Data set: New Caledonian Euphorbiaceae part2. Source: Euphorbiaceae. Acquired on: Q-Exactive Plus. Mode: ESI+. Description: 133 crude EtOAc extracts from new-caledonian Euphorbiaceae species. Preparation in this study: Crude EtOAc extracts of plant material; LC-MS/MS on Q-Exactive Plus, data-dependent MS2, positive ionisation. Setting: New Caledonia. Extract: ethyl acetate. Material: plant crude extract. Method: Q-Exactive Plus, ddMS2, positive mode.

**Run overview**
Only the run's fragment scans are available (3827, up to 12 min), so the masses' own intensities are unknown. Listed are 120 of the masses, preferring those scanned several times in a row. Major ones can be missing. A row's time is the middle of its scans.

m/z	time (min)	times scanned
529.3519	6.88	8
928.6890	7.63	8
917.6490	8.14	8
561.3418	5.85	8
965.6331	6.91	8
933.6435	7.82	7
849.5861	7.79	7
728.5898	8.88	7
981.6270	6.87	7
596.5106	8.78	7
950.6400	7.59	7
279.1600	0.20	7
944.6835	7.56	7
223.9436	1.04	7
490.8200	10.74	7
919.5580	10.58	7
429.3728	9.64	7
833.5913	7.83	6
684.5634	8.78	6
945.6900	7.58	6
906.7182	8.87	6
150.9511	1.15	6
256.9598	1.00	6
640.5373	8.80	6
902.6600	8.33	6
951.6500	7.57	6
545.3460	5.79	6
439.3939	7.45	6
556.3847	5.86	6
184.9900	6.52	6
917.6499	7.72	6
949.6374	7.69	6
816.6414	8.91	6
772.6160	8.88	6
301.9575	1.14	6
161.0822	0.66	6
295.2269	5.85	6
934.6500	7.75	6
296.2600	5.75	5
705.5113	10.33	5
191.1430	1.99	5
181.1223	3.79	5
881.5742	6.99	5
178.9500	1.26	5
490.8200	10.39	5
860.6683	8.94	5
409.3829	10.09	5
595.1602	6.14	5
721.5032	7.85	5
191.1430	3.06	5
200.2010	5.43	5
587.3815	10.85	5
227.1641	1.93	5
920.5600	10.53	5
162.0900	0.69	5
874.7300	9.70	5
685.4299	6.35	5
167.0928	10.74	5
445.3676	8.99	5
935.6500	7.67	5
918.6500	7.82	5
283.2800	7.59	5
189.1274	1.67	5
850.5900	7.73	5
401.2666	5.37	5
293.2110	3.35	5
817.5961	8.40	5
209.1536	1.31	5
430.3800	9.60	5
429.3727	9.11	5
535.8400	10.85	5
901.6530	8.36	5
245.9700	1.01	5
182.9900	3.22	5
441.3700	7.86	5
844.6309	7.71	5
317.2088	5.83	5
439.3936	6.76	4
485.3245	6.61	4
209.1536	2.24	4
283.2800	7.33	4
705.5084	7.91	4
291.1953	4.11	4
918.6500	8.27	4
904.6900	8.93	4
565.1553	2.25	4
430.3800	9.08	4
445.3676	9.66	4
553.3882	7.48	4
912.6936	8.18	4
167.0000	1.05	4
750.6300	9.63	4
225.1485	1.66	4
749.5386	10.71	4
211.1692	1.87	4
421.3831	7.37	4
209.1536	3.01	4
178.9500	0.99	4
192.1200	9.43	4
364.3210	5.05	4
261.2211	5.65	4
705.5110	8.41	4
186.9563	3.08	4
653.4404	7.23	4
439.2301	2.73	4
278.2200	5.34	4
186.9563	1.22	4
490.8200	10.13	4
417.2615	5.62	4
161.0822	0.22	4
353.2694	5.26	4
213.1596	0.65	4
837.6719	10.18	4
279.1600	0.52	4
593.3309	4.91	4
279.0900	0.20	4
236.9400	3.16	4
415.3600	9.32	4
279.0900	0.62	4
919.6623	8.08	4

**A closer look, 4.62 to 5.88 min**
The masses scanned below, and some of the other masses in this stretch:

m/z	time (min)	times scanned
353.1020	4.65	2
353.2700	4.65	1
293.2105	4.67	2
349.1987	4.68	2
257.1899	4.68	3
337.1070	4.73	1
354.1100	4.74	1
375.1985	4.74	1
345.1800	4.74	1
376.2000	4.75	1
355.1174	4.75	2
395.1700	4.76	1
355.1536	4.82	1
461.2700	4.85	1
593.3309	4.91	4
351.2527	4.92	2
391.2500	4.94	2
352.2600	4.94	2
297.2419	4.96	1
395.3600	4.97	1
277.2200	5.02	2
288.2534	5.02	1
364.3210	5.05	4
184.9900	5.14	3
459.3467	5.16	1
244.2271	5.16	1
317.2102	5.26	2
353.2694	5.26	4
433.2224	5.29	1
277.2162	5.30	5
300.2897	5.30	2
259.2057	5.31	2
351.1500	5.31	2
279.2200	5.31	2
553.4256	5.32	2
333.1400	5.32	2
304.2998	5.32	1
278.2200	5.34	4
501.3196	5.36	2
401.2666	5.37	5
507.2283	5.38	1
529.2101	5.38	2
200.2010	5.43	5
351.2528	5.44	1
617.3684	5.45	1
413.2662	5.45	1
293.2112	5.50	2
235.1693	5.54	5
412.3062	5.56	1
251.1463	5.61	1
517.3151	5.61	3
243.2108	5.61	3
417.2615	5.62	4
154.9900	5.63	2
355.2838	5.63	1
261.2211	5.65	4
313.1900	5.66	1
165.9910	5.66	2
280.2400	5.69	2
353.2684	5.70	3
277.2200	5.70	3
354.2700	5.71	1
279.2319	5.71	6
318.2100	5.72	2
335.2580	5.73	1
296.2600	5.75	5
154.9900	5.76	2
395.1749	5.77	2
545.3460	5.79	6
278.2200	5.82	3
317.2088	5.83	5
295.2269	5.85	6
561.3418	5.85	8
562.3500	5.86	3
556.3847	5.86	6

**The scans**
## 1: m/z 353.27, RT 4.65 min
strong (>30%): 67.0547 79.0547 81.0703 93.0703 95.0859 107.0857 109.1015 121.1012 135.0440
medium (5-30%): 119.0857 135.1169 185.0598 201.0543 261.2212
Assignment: By mass alone: 107.0857 C8H11+, 95.0859 C7H11+, 93.0703 C7H9+, 81.0703 C6H9+, 67.0547 C5H7+. No formula scored well. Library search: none.

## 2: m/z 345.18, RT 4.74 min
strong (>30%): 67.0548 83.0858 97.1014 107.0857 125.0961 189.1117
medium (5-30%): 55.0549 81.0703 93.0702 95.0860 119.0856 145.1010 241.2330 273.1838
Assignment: By mass alone: 125.0961 C8H13O+, 107.0857 C8H11+, 97.1014 C7H13+, 83.0858 C6H11+, 67.0548 C5H7+. No formula scored well. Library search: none.

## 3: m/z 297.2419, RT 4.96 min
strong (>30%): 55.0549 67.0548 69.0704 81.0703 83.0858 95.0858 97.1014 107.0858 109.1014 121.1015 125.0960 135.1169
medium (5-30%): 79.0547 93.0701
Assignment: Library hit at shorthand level: FA 18:2;O | C18H32O3 | [M+H]+.

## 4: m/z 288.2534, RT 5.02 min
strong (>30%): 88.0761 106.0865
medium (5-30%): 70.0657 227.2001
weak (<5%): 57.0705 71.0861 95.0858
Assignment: [M+H]+, C16H33NO3, CCCCCCCCCCCC(=O)N(CCO)CCO, Lauryl diethanolamide [level 2] Chain isomers are possible. Belongs to Lipids and lipid-like molecules / Fatty Acyls.

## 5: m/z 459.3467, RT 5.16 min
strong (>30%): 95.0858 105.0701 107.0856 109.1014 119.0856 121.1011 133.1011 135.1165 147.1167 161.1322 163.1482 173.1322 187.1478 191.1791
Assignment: Tentative: Platanic acid (C29H46O4, [M+H]+), CC(=O)C1CCC2(C(=O)O)CCC3(C)C(CCC4C5(C)CCC(O)C(C)(C)C5CCC43C)C12, or a close isomer.

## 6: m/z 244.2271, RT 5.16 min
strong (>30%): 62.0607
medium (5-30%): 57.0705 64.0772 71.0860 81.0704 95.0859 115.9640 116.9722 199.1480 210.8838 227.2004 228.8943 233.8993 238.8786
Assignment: [M+H]+ of NAE 12:0, C14H29NO2 (rule-based lipid annotation).

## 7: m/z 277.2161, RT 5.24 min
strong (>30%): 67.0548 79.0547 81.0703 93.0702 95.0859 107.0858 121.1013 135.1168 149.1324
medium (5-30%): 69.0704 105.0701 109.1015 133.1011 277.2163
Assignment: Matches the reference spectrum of FA 18:3;O: C18H30O3, ion [M+H-H2O]+. (fatty acid)

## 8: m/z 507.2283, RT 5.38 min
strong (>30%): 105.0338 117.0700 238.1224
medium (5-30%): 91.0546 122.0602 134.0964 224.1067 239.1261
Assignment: C32H30N2O4, seen as [M+H]+. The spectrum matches Asperphenamate, O=C(NC(COC(=O)C(Cc1ccccc1)NC(=O)c1ccccc1)Cc1ccccc1)c1ccccc1 (MSI level 2).

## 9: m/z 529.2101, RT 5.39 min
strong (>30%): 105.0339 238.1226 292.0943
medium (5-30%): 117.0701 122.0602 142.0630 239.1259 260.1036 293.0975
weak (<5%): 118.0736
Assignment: Elutes with scan 8, and together they fit one molecule, C32H30N2O4, as [M+H]+ there and [M+Na]+ here. [M+Na]+ of C32H30N2O4. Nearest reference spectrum Asperphenamate, O=C(NC(COC(=O)C(Cc1ccccc1)NC(=O)c1ccccc1)Cc1ccccc1)c1ccccc1; the fit is partial, so an isomer is as likely. Belongs to Organic acids and derivatives > Carboxylic acids and derivatives.

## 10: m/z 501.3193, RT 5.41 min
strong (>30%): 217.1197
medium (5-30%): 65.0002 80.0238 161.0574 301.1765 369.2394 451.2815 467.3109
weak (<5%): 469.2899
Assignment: No formula scored well. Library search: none.

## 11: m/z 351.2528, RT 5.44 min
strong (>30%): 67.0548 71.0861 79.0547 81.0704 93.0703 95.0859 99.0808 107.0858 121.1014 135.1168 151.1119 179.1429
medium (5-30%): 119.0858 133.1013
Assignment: Tentative: 10-Gingerol (C21H34O4, [M+H]+), CCCCCCCCCC(O)CC(=O)CCc1ccc(O)c(OC)c1, or a close isomer. Branching and double-bond position are not determined by this spectrum. (Phenols)

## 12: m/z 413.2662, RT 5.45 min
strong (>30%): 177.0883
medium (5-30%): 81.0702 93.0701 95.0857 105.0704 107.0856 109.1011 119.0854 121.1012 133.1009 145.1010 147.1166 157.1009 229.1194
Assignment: By mass alone: 109.1011 C8H13+, 107.0856 C8H11+, 95.0857 C7H11+, 93.0701 C7H9+, 81.0702 C6H9+. No formula scored well. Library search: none.

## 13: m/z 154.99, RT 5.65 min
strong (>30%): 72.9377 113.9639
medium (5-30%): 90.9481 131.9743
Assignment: Likely inorganic or metal-containing ion.

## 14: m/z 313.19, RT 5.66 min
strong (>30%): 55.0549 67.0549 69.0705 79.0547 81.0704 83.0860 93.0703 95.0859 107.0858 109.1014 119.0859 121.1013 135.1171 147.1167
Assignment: By mass alone: 107.0858 C8H11+, 95.0859 C7H11+, 93.0703 C7H9+, 81.0704 C6H9+, 67.0549 C5H7+. No formula scored well. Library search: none.

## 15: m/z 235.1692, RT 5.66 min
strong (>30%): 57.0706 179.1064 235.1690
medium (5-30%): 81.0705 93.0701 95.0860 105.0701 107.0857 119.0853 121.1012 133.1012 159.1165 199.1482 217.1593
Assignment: By mass alone: 107.0857 C8H11+, 95.0860 C7H11+, 93.0701 C7H9+, 81.0705 C6H9+, 57.0706 C4H9+. No formula scored well. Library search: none.

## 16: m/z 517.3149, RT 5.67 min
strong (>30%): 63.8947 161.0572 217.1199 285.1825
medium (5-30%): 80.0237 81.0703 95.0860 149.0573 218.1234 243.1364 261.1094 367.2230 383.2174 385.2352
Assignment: By mass alone: 95.0860 C7H11+, 81.0703 C6H9+. No formula scored well. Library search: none.

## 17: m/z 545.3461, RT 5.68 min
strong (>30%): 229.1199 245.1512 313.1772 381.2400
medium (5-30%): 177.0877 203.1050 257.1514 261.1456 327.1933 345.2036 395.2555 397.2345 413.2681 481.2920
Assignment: No formula scored well. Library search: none.

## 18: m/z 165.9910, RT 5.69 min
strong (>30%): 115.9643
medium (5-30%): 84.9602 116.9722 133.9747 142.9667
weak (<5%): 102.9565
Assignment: Likely inorganic or metal-containing ion.

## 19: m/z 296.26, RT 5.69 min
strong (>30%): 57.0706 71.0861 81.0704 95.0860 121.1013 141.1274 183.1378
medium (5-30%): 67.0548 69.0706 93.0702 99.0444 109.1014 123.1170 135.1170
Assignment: By mass alone: 141.1274 C9H17O+, 95.0860 C7H11+, 81.0704 C6H9+, 71.0861 C5H11+, 57.0706 C4H9+. No formula scored well. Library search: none.

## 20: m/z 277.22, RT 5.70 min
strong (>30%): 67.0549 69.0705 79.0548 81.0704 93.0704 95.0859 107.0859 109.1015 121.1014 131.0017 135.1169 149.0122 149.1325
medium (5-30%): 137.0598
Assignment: By mass alone: 69.0705 C5H9+, 67.0549 C5H7+. No formula scored well. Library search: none.

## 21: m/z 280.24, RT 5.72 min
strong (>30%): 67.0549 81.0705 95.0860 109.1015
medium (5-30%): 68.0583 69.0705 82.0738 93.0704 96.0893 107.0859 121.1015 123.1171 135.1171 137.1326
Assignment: By mass alone: 123.1171 C9H15+, 109.1015 C8H13+, 95.0860 C7H11+, 81.0705 C6H9+, 67.0549 C5H7+. No formula scored well. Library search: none.

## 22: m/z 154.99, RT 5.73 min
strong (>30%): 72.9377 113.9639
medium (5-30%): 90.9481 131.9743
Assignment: Likely inorganic or metal-containing ion.

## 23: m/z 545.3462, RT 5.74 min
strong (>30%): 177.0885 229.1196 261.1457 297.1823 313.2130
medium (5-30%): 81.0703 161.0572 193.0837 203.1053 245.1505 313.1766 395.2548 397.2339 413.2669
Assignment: By mass alone: 81.0703 C6H9+. No formula scored well. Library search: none.

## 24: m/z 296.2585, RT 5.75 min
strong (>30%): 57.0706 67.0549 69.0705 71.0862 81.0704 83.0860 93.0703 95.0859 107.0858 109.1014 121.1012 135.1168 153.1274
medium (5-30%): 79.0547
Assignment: By mass alone: 153.1274 C10H17O+, 95.0859 C7H11+, 81.0704 C6H9+, 69.0705 C5H9+, 67.0549 C5H7+. No formula scored well. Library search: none.

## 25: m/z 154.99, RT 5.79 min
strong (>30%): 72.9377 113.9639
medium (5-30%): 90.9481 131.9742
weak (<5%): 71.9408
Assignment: Likely inorganic or metal-containing ion.

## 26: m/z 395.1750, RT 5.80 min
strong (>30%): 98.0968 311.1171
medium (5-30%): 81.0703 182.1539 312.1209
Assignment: By mass alone: 98.0968 C6H12N+, 81.0703 C6H9+. No formula scored well. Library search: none.

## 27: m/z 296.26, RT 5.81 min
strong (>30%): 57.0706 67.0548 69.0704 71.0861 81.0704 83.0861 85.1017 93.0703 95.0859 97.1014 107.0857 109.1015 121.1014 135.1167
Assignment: By mass alone: 109.1015 C8H13+, 95.0859 C7H11+, 81.0704 C6H9+, 71.0861 C5H11+, 57.0706 C4H9+. No formula scored well. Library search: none.

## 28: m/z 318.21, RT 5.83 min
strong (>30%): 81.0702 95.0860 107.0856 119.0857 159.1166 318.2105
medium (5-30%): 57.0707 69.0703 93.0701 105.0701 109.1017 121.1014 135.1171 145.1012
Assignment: By mass alone: 109.1017 C8H13+, 107.0856 C8H11+, 95.0860 C7H11+, 81.0702 C6H9+, 69.0703 C5H9+. No formula scored well. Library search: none.

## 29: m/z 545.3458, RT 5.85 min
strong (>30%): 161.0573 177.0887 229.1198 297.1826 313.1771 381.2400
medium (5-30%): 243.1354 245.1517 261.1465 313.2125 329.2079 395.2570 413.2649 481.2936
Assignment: No formula scored well. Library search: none.

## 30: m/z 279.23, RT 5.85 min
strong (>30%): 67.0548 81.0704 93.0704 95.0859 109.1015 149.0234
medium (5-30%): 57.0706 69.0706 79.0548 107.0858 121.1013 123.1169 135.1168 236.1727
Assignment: By mass alone: 135.1168 C10H15+, 123.1169 C9H15+, 79.0548 C6H7+, 69.0706 C5H9+, 67.0548 C5H7+. No formula scored well. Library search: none.

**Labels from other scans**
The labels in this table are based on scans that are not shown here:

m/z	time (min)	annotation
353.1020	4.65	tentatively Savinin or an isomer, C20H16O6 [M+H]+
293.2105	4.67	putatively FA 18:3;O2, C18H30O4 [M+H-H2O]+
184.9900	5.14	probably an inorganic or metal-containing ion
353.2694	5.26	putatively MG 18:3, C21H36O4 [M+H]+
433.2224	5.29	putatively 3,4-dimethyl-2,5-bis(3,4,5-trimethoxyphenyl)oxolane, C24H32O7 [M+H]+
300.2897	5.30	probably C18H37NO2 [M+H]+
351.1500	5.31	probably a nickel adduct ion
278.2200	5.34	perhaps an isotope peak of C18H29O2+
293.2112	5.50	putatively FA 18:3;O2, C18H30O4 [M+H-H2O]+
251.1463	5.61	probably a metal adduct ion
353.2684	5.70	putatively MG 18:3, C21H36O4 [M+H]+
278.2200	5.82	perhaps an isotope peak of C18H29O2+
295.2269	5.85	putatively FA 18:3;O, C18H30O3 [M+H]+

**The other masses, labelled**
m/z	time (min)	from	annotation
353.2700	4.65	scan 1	no label
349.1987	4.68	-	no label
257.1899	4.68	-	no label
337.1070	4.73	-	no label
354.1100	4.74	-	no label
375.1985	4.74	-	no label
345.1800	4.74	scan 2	no label
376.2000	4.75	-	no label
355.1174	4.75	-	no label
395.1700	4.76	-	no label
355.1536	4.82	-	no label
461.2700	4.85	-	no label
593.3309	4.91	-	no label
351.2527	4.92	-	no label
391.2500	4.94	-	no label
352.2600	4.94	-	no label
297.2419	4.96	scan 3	putatively FA 18:2;O, C18H32O3 [M+H]+
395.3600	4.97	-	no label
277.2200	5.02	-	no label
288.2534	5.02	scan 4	putatively Lauryl diethanolamide or an isomer, C16H33NO3 [M+H]+, usually a lab contaminant
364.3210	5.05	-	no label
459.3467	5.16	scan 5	tentatively Platanic acid or an isomer, C29H46O4 [M+H]+
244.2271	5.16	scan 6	NAE 12:0, C14H29NO2 [M+H]+
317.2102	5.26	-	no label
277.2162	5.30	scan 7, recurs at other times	putatively FA 18:3;O, C18H30O3 [M+H-H2O]+ (perhaps background, or a peak's tail)
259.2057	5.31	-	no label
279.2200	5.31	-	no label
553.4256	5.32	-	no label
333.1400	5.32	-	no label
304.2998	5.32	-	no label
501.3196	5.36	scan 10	no label
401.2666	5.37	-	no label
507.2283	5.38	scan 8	putatively Asperphenamate, C32H30N2O4 [M+H]+
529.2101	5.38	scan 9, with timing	probably [M+Na]+ of the molecule that gives 507.2283 (putatively Asperphenamate)
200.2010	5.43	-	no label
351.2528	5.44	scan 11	tentatively 10-Gingerol or an isomer, C21H34O4 [M+H]+
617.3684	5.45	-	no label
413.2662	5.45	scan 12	no label
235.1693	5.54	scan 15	no label
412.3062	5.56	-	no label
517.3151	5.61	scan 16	no label
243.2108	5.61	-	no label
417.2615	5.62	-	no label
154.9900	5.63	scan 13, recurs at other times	probably an inorganic or metal-containing ion (perhaps background, or a peak's tail)
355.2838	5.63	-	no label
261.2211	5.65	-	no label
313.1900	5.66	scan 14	no label
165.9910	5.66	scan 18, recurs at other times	probably an inorganic or metal-containing ion (perhaps background, or a peak's tail)
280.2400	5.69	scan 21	no label
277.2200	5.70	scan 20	no label
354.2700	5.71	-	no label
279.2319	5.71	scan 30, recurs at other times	no label (perhaps background, or a peak's tail)
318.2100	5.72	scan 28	no label
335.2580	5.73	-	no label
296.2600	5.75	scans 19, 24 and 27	no label
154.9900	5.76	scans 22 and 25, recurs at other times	probably an inorganic or metal-containing ion (perhaps background, or a peak's tail)
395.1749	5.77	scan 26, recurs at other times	no label (perhaps background, or a peak's tail)
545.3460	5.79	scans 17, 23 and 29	no label
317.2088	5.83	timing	probably [M+Na]+ of the molecule that gives 295.2269 (putatively FA 18:3;O)
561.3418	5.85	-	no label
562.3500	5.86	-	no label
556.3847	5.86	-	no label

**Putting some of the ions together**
- At 5.38 min, 2 masses probably come from one molecule, putatively Asperphenamate (C32H30N2O4): 507.2283 [M+H]+ and 529.2101 [M+Na]+.
- At 5.85 min, 2 masses probably come from one molecule, putatively FA 18:3;O (C18H30O3): 295.2269 [M+H]+ and 317.2088 [M+Na]+.